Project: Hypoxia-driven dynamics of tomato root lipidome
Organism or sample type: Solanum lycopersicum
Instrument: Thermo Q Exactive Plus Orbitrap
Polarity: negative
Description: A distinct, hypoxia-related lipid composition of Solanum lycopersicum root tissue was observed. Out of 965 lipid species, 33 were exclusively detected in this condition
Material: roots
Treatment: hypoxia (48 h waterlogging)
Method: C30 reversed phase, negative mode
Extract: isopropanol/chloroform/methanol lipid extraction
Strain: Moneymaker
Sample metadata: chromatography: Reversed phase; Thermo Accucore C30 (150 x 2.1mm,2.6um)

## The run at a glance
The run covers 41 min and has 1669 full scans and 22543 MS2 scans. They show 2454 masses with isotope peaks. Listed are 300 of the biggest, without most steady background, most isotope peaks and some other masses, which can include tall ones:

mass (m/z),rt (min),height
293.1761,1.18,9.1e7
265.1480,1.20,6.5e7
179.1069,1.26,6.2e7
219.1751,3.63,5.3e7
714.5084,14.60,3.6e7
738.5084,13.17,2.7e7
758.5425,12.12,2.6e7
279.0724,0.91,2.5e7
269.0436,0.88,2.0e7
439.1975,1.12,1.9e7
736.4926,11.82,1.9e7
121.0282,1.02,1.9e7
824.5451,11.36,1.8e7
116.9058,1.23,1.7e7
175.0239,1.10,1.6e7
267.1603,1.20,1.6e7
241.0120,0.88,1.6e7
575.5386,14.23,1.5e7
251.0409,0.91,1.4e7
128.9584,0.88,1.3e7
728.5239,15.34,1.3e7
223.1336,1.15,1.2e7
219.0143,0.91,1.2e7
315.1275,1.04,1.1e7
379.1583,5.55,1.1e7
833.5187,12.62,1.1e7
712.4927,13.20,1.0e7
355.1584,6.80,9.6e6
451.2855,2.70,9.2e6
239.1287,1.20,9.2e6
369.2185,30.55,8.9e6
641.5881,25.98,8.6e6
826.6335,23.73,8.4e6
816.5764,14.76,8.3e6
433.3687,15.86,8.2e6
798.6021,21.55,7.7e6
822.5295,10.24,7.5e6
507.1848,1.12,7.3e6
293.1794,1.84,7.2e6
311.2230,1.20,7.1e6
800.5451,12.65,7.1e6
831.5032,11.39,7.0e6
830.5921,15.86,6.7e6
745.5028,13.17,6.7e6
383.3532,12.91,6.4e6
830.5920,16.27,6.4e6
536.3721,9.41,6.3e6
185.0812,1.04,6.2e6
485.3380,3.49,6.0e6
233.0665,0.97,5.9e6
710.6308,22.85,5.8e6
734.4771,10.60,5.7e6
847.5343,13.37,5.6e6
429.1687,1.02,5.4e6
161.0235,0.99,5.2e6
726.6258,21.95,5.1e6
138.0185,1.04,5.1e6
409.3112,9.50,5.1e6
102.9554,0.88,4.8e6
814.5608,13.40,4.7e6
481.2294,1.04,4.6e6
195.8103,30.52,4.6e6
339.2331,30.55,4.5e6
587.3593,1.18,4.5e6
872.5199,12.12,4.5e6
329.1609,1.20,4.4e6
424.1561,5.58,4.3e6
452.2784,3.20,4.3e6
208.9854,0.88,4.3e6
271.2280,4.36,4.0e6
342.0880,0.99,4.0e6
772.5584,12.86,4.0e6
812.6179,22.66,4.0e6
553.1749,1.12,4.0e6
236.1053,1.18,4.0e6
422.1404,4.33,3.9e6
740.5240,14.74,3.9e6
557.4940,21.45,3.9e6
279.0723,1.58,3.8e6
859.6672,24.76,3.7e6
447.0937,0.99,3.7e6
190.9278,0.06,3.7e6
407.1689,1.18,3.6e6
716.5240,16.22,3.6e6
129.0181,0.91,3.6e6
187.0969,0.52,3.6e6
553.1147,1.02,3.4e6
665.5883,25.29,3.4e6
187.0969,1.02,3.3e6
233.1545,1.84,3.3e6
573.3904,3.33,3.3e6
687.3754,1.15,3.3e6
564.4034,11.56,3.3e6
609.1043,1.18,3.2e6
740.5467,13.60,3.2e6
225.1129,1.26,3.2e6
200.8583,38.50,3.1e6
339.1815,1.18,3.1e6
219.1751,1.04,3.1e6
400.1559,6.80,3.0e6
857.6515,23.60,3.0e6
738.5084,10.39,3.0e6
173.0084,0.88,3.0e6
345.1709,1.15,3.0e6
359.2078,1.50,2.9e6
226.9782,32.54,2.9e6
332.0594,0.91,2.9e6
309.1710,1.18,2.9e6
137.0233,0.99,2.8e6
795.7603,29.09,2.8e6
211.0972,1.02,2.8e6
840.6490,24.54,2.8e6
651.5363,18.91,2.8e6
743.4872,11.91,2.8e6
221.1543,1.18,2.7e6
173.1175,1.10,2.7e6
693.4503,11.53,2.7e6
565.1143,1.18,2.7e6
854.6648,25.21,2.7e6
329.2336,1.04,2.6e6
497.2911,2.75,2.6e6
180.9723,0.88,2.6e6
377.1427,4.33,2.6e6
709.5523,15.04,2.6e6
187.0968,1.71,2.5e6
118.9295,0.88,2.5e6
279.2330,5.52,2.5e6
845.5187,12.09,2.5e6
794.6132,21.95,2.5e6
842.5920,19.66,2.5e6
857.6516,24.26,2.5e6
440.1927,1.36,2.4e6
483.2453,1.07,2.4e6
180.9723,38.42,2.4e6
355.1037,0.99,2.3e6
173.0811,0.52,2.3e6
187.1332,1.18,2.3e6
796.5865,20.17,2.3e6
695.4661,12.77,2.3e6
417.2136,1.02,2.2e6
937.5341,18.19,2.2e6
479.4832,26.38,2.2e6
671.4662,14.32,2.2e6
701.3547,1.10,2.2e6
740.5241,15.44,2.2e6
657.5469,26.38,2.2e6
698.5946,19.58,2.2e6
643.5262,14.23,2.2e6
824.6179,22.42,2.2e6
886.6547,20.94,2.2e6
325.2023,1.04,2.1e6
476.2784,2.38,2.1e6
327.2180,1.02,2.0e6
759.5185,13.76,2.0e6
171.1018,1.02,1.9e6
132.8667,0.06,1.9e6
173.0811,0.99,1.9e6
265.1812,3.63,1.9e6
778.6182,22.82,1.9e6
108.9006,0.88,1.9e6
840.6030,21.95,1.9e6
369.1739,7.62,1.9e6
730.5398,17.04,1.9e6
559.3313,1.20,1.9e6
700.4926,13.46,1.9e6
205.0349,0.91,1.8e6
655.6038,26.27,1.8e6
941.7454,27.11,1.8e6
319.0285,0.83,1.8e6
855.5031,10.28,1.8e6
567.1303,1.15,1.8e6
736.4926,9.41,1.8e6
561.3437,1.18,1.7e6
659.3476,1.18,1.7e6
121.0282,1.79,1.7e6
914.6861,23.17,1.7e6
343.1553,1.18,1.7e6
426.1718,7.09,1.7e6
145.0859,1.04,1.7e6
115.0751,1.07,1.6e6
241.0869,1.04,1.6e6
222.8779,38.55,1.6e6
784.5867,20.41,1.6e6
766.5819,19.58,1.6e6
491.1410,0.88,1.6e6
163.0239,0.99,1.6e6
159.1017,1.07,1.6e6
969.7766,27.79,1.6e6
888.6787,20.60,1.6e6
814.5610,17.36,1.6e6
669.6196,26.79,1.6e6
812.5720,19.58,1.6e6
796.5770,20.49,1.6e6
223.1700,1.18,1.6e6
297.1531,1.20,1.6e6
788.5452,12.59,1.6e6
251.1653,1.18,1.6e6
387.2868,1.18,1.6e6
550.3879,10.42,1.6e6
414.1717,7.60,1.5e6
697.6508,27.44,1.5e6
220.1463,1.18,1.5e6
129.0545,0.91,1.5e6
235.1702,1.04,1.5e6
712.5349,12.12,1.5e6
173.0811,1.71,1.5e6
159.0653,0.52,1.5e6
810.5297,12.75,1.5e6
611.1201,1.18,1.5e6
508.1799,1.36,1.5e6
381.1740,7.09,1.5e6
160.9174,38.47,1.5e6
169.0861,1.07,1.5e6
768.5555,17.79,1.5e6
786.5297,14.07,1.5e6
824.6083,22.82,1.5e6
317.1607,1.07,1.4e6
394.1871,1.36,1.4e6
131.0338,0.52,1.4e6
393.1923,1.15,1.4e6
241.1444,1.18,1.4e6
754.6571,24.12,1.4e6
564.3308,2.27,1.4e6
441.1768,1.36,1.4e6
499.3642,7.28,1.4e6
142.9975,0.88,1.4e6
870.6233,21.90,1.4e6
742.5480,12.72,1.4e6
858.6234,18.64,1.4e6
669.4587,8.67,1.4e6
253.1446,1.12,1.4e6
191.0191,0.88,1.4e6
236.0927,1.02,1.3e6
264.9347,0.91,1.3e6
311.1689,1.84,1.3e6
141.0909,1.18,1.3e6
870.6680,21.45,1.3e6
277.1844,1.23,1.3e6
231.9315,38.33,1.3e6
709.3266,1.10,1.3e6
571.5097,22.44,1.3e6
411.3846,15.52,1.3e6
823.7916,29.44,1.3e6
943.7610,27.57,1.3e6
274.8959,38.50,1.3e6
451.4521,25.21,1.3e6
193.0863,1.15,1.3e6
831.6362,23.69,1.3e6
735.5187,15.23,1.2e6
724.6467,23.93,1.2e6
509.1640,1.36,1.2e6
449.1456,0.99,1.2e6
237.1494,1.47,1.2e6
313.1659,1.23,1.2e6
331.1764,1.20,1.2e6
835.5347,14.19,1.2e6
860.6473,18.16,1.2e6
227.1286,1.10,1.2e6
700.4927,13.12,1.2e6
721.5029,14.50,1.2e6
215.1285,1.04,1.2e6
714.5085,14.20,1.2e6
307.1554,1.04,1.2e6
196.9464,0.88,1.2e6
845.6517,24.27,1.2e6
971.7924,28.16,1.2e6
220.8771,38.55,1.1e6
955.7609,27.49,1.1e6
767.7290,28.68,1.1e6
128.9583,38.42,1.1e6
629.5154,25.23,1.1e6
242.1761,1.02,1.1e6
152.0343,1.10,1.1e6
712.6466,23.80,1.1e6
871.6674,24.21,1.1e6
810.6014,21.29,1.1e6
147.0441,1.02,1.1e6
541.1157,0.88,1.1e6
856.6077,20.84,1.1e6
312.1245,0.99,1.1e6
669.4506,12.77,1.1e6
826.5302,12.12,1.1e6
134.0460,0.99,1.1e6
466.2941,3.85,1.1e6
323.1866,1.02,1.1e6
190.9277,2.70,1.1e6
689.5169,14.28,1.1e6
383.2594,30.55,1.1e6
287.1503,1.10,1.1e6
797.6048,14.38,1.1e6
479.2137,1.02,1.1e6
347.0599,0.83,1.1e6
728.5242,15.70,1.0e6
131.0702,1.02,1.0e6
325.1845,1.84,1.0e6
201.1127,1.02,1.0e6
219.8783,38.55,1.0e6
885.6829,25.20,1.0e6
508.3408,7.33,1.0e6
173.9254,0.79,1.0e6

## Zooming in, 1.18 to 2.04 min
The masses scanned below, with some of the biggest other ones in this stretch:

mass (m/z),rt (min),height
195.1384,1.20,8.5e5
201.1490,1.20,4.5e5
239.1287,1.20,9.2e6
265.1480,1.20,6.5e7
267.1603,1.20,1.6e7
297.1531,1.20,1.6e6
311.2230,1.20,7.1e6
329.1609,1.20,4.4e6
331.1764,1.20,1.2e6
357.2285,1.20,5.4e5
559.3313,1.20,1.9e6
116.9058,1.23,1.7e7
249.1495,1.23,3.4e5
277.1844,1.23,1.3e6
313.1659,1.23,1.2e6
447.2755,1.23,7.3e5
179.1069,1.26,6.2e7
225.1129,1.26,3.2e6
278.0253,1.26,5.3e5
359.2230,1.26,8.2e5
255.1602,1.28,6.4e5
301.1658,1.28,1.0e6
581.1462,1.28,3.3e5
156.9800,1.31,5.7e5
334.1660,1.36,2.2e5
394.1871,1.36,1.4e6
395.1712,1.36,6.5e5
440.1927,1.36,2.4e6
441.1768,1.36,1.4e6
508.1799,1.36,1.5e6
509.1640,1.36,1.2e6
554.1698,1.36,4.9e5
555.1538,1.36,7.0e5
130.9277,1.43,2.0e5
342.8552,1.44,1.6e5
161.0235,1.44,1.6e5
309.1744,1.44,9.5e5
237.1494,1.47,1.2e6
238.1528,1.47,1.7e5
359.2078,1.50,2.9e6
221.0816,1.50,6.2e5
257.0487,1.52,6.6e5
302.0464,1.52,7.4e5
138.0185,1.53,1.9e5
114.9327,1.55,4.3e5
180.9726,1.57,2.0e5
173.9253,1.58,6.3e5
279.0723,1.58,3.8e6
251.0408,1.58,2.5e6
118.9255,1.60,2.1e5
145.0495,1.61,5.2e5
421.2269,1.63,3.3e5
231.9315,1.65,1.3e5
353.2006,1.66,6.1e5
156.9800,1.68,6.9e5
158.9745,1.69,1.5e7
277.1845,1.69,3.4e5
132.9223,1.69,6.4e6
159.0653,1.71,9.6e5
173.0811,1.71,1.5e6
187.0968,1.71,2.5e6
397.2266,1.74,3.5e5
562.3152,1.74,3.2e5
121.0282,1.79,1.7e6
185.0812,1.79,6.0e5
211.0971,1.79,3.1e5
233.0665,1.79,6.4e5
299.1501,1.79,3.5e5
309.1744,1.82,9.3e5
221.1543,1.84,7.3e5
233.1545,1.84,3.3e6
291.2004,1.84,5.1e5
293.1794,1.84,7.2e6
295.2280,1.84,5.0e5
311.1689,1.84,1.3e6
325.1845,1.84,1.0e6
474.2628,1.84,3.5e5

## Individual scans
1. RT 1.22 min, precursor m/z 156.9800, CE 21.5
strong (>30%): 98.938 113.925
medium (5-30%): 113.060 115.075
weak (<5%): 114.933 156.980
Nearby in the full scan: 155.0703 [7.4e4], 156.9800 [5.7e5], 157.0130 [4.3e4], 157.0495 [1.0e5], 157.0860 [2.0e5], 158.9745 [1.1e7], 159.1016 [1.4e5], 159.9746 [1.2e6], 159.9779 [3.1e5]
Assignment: Reads as inorganic or metal-containing ion.

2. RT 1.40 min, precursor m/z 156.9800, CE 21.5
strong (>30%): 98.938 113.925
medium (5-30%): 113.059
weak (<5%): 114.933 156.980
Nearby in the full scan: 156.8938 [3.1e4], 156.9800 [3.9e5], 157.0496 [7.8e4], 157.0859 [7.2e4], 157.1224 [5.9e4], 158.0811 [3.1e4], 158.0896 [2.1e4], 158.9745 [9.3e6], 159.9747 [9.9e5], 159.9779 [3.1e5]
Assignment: Reads as inorganic or metal-containing ion.

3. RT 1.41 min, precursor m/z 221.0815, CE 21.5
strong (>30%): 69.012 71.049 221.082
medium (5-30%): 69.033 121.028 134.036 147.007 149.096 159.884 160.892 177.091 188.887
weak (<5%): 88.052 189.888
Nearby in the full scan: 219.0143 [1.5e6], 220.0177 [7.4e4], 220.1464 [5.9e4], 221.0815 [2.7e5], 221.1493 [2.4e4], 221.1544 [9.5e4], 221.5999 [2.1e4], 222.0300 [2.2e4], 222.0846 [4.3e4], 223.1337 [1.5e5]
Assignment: Tentative composition C12H13O4-.

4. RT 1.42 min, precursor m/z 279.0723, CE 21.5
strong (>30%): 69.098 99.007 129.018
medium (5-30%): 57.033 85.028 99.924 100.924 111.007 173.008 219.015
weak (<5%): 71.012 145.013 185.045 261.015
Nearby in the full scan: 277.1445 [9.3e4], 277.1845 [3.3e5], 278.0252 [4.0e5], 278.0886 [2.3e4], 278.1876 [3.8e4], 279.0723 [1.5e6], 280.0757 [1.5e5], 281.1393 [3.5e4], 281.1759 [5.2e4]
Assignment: Composition C10H15O9-; not identified further.

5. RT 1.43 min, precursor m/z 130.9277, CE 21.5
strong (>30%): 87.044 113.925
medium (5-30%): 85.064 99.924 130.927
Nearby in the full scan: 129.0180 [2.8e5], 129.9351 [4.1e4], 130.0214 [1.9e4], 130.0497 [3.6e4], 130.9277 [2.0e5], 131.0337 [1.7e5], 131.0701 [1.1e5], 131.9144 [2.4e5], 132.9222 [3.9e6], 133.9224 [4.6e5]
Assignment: Reads as inorganic or metal-containing ion. The spectrum may be mixed.

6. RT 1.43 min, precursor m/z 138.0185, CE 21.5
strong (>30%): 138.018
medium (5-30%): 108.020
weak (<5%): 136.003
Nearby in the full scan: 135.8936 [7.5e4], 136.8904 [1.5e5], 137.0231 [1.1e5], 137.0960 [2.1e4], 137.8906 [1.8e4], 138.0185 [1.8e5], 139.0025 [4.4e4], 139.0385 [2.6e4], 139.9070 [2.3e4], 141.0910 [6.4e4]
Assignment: Reads as inorganic or metal-containing ion. This scan alone may not settle the call.

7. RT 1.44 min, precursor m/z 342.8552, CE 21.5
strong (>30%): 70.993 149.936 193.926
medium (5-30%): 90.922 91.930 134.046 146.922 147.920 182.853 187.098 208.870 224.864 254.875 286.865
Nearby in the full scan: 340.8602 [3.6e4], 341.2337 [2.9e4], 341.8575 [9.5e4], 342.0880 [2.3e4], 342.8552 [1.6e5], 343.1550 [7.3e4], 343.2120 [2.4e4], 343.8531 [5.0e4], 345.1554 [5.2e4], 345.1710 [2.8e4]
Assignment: Reads as inorganic or metal-containing ion.

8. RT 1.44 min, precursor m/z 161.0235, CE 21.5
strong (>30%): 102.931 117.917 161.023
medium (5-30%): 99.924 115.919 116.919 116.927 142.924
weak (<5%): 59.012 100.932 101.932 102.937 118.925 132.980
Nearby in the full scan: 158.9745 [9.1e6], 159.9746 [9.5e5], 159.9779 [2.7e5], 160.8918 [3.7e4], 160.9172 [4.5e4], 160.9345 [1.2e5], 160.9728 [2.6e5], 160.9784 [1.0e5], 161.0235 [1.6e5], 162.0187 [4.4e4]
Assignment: Reads as inorganic or metal-containing ion. The spectrum may be mixed.

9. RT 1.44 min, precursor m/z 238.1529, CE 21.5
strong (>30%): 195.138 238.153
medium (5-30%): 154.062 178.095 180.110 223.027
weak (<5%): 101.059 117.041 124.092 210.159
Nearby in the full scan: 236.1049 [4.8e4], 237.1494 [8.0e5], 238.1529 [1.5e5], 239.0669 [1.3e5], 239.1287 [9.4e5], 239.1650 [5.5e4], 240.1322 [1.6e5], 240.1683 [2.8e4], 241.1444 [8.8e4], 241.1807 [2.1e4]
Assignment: C14H21O3-; most likely C14H22O3 as [M-H]-. No structure assigned. What was isolated is the M+1 isotope of that ion.

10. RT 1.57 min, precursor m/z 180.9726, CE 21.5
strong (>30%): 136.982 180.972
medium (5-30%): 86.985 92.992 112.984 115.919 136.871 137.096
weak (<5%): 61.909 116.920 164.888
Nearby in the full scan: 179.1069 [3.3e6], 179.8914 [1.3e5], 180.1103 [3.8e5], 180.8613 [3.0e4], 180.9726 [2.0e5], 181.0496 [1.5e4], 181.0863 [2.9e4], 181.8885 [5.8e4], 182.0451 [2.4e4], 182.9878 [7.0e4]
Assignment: Reads as inorganic or metal-containing ion.

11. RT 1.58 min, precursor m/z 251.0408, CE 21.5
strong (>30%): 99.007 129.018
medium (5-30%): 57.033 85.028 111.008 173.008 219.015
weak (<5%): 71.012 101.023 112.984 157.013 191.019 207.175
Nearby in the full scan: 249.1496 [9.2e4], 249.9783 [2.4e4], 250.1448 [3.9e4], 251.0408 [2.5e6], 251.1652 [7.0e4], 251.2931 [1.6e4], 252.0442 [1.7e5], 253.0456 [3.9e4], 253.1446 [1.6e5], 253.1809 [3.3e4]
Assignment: Composition C8H11O9-; not identified further.

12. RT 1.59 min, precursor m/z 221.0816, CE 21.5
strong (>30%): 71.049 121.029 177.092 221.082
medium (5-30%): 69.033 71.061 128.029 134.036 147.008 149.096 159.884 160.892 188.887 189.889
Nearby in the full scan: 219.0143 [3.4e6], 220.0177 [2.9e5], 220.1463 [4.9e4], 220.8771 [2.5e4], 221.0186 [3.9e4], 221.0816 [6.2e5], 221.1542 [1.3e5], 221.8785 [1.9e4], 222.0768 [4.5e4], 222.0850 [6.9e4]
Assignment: [M-H]- of C12H14O4; best candidate, uncertain: Monobutyl phthalate, CCCCOC(=O)c1ccccc1C(=O)O.

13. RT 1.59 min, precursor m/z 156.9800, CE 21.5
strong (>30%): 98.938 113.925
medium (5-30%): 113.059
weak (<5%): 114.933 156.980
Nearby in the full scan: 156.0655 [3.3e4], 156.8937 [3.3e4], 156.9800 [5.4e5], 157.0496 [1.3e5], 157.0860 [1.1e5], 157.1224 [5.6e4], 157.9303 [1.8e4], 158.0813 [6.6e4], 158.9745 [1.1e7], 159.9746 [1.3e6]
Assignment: Reads as inorganic or metal-containing ion.

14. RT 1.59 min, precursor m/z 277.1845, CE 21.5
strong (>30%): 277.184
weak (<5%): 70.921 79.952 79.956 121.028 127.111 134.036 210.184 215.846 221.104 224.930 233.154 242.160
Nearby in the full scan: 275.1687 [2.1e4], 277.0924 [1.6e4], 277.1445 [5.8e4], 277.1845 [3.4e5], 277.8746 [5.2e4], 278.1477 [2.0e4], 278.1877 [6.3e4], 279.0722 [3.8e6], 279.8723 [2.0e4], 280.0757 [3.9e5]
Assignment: Tentative composition C14H29O3S-.

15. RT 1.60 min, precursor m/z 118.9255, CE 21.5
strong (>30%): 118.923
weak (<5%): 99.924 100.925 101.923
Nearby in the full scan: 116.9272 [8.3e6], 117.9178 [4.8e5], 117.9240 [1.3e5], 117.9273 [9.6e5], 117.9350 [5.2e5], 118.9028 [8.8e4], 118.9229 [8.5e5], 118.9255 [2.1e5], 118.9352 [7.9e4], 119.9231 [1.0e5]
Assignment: Reads as inorganic or metal-containing ion.

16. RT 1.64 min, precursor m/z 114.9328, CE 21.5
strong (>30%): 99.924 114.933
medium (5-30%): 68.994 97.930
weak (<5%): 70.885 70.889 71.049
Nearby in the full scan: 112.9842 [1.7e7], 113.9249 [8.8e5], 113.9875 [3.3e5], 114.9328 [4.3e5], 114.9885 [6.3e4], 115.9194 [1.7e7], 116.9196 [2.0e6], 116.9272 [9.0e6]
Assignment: Reads as inorganic or metal-containing ion. This scan alone may not settle the call.

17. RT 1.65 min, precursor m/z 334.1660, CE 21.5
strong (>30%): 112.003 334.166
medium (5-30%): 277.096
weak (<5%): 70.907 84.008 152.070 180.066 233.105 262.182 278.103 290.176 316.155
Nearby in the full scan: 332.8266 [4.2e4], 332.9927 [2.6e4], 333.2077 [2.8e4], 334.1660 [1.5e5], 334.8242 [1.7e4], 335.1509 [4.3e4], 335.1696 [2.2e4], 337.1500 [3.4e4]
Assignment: Tentative composition C18H24NO5-.

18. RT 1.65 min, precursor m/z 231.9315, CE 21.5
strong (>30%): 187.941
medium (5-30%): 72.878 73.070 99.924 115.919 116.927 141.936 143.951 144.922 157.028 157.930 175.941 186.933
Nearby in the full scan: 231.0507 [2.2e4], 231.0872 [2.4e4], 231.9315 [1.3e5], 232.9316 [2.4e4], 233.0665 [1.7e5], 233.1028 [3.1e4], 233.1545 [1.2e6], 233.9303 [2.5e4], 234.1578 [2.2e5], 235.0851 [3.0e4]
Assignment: Reads as inorganic or metal-containing ion.

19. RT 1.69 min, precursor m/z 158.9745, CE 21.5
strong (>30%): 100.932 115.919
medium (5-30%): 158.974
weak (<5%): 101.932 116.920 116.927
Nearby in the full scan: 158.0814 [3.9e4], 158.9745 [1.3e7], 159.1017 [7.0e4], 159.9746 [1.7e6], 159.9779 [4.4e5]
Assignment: Reads as inorganic or metal-containing ion.

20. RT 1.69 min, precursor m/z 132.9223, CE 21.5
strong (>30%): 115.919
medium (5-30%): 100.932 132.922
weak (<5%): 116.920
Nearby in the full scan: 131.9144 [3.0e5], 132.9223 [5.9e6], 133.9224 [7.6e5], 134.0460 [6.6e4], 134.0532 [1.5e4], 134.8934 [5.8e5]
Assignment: Reads as inorganic or metal-containing ion. This scan alone may not settle the call.

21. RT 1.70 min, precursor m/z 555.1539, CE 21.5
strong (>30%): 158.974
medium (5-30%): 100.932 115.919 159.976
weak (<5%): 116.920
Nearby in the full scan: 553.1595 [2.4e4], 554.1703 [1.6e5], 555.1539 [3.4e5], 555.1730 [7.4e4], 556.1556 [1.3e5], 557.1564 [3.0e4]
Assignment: Formula candidates: C24H26F3N4O6S-, score 0.14. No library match.

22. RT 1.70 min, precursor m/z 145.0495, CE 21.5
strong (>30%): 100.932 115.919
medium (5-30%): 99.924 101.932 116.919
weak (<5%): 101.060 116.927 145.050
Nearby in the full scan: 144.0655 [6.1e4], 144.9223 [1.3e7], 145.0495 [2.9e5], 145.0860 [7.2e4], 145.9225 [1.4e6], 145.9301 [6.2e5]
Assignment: Reads as inorganic or metal-containing ion. The spectrum may be mixed.

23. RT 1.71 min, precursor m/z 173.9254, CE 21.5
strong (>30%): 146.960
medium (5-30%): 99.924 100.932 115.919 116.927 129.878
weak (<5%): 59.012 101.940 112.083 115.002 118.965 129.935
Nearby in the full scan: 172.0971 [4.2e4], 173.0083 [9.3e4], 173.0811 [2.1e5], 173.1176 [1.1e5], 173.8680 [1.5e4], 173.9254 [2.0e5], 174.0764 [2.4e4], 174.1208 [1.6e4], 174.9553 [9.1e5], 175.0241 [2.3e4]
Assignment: Reads as inorganic or metal-containing ion.

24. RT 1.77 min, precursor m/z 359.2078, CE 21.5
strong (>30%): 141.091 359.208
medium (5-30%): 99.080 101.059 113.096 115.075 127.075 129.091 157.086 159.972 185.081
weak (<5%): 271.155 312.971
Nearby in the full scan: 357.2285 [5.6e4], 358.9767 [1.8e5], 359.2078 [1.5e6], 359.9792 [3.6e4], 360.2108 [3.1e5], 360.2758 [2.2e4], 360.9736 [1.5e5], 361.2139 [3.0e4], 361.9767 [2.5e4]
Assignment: Tentative composition C18H31O7-.

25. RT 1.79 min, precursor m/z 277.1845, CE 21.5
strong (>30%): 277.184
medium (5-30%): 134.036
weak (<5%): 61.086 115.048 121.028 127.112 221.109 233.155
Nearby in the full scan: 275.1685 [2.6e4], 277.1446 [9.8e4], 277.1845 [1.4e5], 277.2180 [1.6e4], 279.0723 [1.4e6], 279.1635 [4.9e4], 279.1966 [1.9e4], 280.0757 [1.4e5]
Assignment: Tentative composition C14H29O3S-.

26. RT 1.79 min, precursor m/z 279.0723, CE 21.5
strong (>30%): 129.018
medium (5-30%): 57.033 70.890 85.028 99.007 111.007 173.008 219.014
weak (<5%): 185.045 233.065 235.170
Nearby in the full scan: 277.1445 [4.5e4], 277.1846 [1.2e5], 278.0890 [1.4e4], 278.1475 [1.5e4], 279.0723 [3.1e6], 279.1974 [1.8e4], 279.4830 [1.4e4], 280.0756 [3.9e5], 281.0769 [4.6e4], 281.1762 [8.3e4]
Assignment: Composition C10H15O9-; not identified further.

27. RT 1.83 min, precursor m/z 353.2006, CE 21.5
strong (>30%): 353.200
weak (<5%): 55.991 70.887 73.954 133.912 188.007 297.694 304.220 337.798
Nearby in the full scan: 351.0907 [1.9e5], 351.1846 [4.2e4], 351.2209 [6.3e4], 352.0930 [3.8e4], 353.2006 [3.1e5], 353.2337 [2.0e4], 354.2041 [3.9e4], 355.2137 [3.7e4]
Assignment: Tentative composition C16H33O6S-. Another ion of the same compound would help confirm this.

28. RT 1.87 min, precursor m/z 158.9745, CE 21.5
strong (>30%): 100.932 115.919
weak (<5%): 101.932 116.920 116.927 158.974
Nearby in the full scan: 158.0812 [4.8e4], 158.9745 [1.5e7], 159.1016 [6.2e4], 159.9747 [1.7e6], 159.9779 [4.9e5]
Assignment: Reads as inorganic or metal-containing ion.

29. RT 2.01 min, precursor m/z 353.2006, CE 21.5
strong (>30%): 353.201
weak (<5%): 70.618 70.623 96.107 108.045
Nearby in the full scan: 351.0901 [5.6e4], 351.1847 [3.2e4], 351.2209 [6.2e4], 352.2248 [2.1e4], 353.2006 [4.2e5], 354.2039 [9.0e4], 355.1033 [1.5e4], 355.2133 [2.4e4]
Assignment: Tentative composition C16H33O6S-. Another ion of the same compound would help confirm this.

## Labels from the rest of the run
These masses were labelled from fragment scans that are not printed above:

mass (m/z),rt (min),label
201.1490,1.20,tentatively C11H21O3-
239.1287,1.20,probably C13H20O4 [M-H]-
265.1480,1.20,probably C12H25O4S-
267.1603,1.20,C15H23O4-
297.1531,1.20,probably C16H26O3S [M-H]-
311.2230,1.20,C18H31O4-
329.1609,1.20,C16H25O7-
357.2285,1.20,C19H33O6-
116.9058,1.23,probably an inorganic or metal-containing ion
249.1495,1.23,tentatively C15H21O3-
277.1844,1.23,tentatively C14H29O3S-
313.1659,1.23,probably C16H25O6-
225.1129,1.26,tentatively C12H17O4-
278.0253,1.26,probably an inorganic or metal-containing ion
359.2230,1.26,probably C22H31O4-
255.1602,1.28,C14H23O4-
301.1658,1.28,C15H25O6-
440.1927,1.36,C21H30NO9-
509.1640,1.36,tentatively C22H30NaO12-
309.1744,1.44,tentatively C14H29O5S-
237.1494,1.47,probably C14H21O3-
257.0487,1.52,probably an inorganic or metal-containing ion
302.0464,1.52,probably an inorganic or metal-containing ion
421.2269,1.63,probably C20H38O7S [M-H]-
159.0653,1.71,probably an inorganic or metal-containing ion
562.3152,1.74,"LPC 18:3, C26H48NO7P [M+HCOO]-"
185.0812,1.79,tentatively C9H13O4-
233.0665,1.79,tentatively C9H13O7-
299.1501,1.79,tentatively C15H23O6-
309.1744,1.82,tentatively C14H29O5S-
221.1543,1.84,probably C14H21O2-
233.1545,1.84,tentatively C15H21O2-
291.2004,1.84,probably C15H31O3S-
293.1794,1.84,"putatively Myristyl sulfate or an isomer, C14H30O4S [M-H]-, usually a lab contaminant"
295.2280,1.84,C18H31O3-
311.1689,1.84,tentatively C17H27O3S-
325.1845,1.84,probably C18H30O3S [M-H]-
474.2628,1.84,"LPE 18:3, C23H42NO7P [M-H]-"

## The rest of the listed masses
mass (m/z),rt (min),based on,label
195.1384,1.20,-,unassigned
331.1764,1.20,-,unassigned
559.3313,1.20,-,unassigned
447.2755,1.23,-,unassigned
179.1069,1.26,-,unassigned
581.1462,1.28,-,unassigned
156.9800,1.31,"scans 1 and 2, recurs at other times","probably an inorganic or metal-containing ion (perhaps background, or a peak's tail)"
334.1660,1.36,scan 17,tentatively C18H24NO5-
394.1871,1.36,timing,probably [M-H]- of the molecule that gives 440.1927 (C20H29NO7)
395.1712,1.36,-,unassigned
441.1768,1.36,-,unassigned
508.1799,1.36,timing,probably [M+HCOO+HCOONa]- of the molecule that gives 440.1927 (C20H29NO7)
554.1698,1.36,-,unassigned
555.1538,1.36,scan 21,unassigned
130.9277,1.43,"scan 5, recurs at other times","probably an inorganic or metal-containing ion (perhaps background, or a peak's tail)"
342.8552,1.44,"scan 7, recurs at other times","probably an inorganic or metal-containing ion (perhaps background, or a peak's tail)"
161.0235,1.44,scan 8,probably an inorganic or metal-containing ion
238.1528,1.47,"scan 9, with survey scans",probably an isotope peak of 237.1494
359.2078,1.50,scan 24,tentatively C18H31O7-
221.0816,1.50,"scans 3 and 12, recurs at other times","tentatively Monobutyl phthalate, C12H14O4 [M-H]-, usually a lab contaminant (perhaps background, or a peak's tail)"
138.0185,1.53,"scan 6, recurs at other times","probably an inorganic or metal-containing ion (perhaps background, or a peak's tail)"
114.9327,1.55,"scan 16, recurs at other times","probably an inorganic or metal-containing ion (perhaps background, or a peak's tail)"
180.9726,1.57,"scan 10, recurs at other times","probably an inorganic or metal-containing ion (perhaps background, or a peak's tail)"
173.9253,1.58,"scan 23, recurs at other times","probably an inorganic or metal-containing ion (perhaps background, or a peak's tail)"
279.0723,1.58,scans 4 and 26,probably C10H15O9-
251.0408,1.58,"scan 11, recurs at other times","probably C8H11O9- (perhaps background, or a peak's tail)"
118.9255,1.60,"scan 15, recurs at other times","probably an inorganic or metal-containing ion (perhaps background, or a peak's tail)"
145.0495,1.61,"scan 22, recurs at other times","probably an inorganic or metal-containing ion (perhaps background, or a peak's tail)"
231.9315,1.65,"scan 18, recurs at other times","probably an inorganic or metal-containing ion (perhaps background, or a peak's tail)"
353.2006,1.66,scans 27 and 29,tentatively C16H33O6S-
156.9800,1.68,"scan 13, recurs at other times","probably an inorganic or metal-containing ion (perhaps background, or a peak's tail)"
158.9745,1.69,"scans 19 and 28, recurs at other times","probably an inorganic or metal-containing ion (perhaps background, or a peak's tail)"
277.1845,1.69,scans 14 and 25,tentatively C14H29O3S-
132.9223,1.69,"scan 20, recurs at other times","probably an inorganic or metal-containing ion (perhaps background, or a peak's tail)"
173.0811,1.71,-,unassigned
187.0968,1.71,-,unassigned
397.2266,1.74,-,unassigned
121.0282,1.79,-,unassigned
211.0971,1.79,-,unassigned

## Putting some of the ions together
- At 1.36 min, 3 masses probably come from one molecule, C20H29NO7: 440.1927 [M+HCOO]-, 394.1871 [M-H]- and 508.1799 [M+HCOO+HCOONa]-.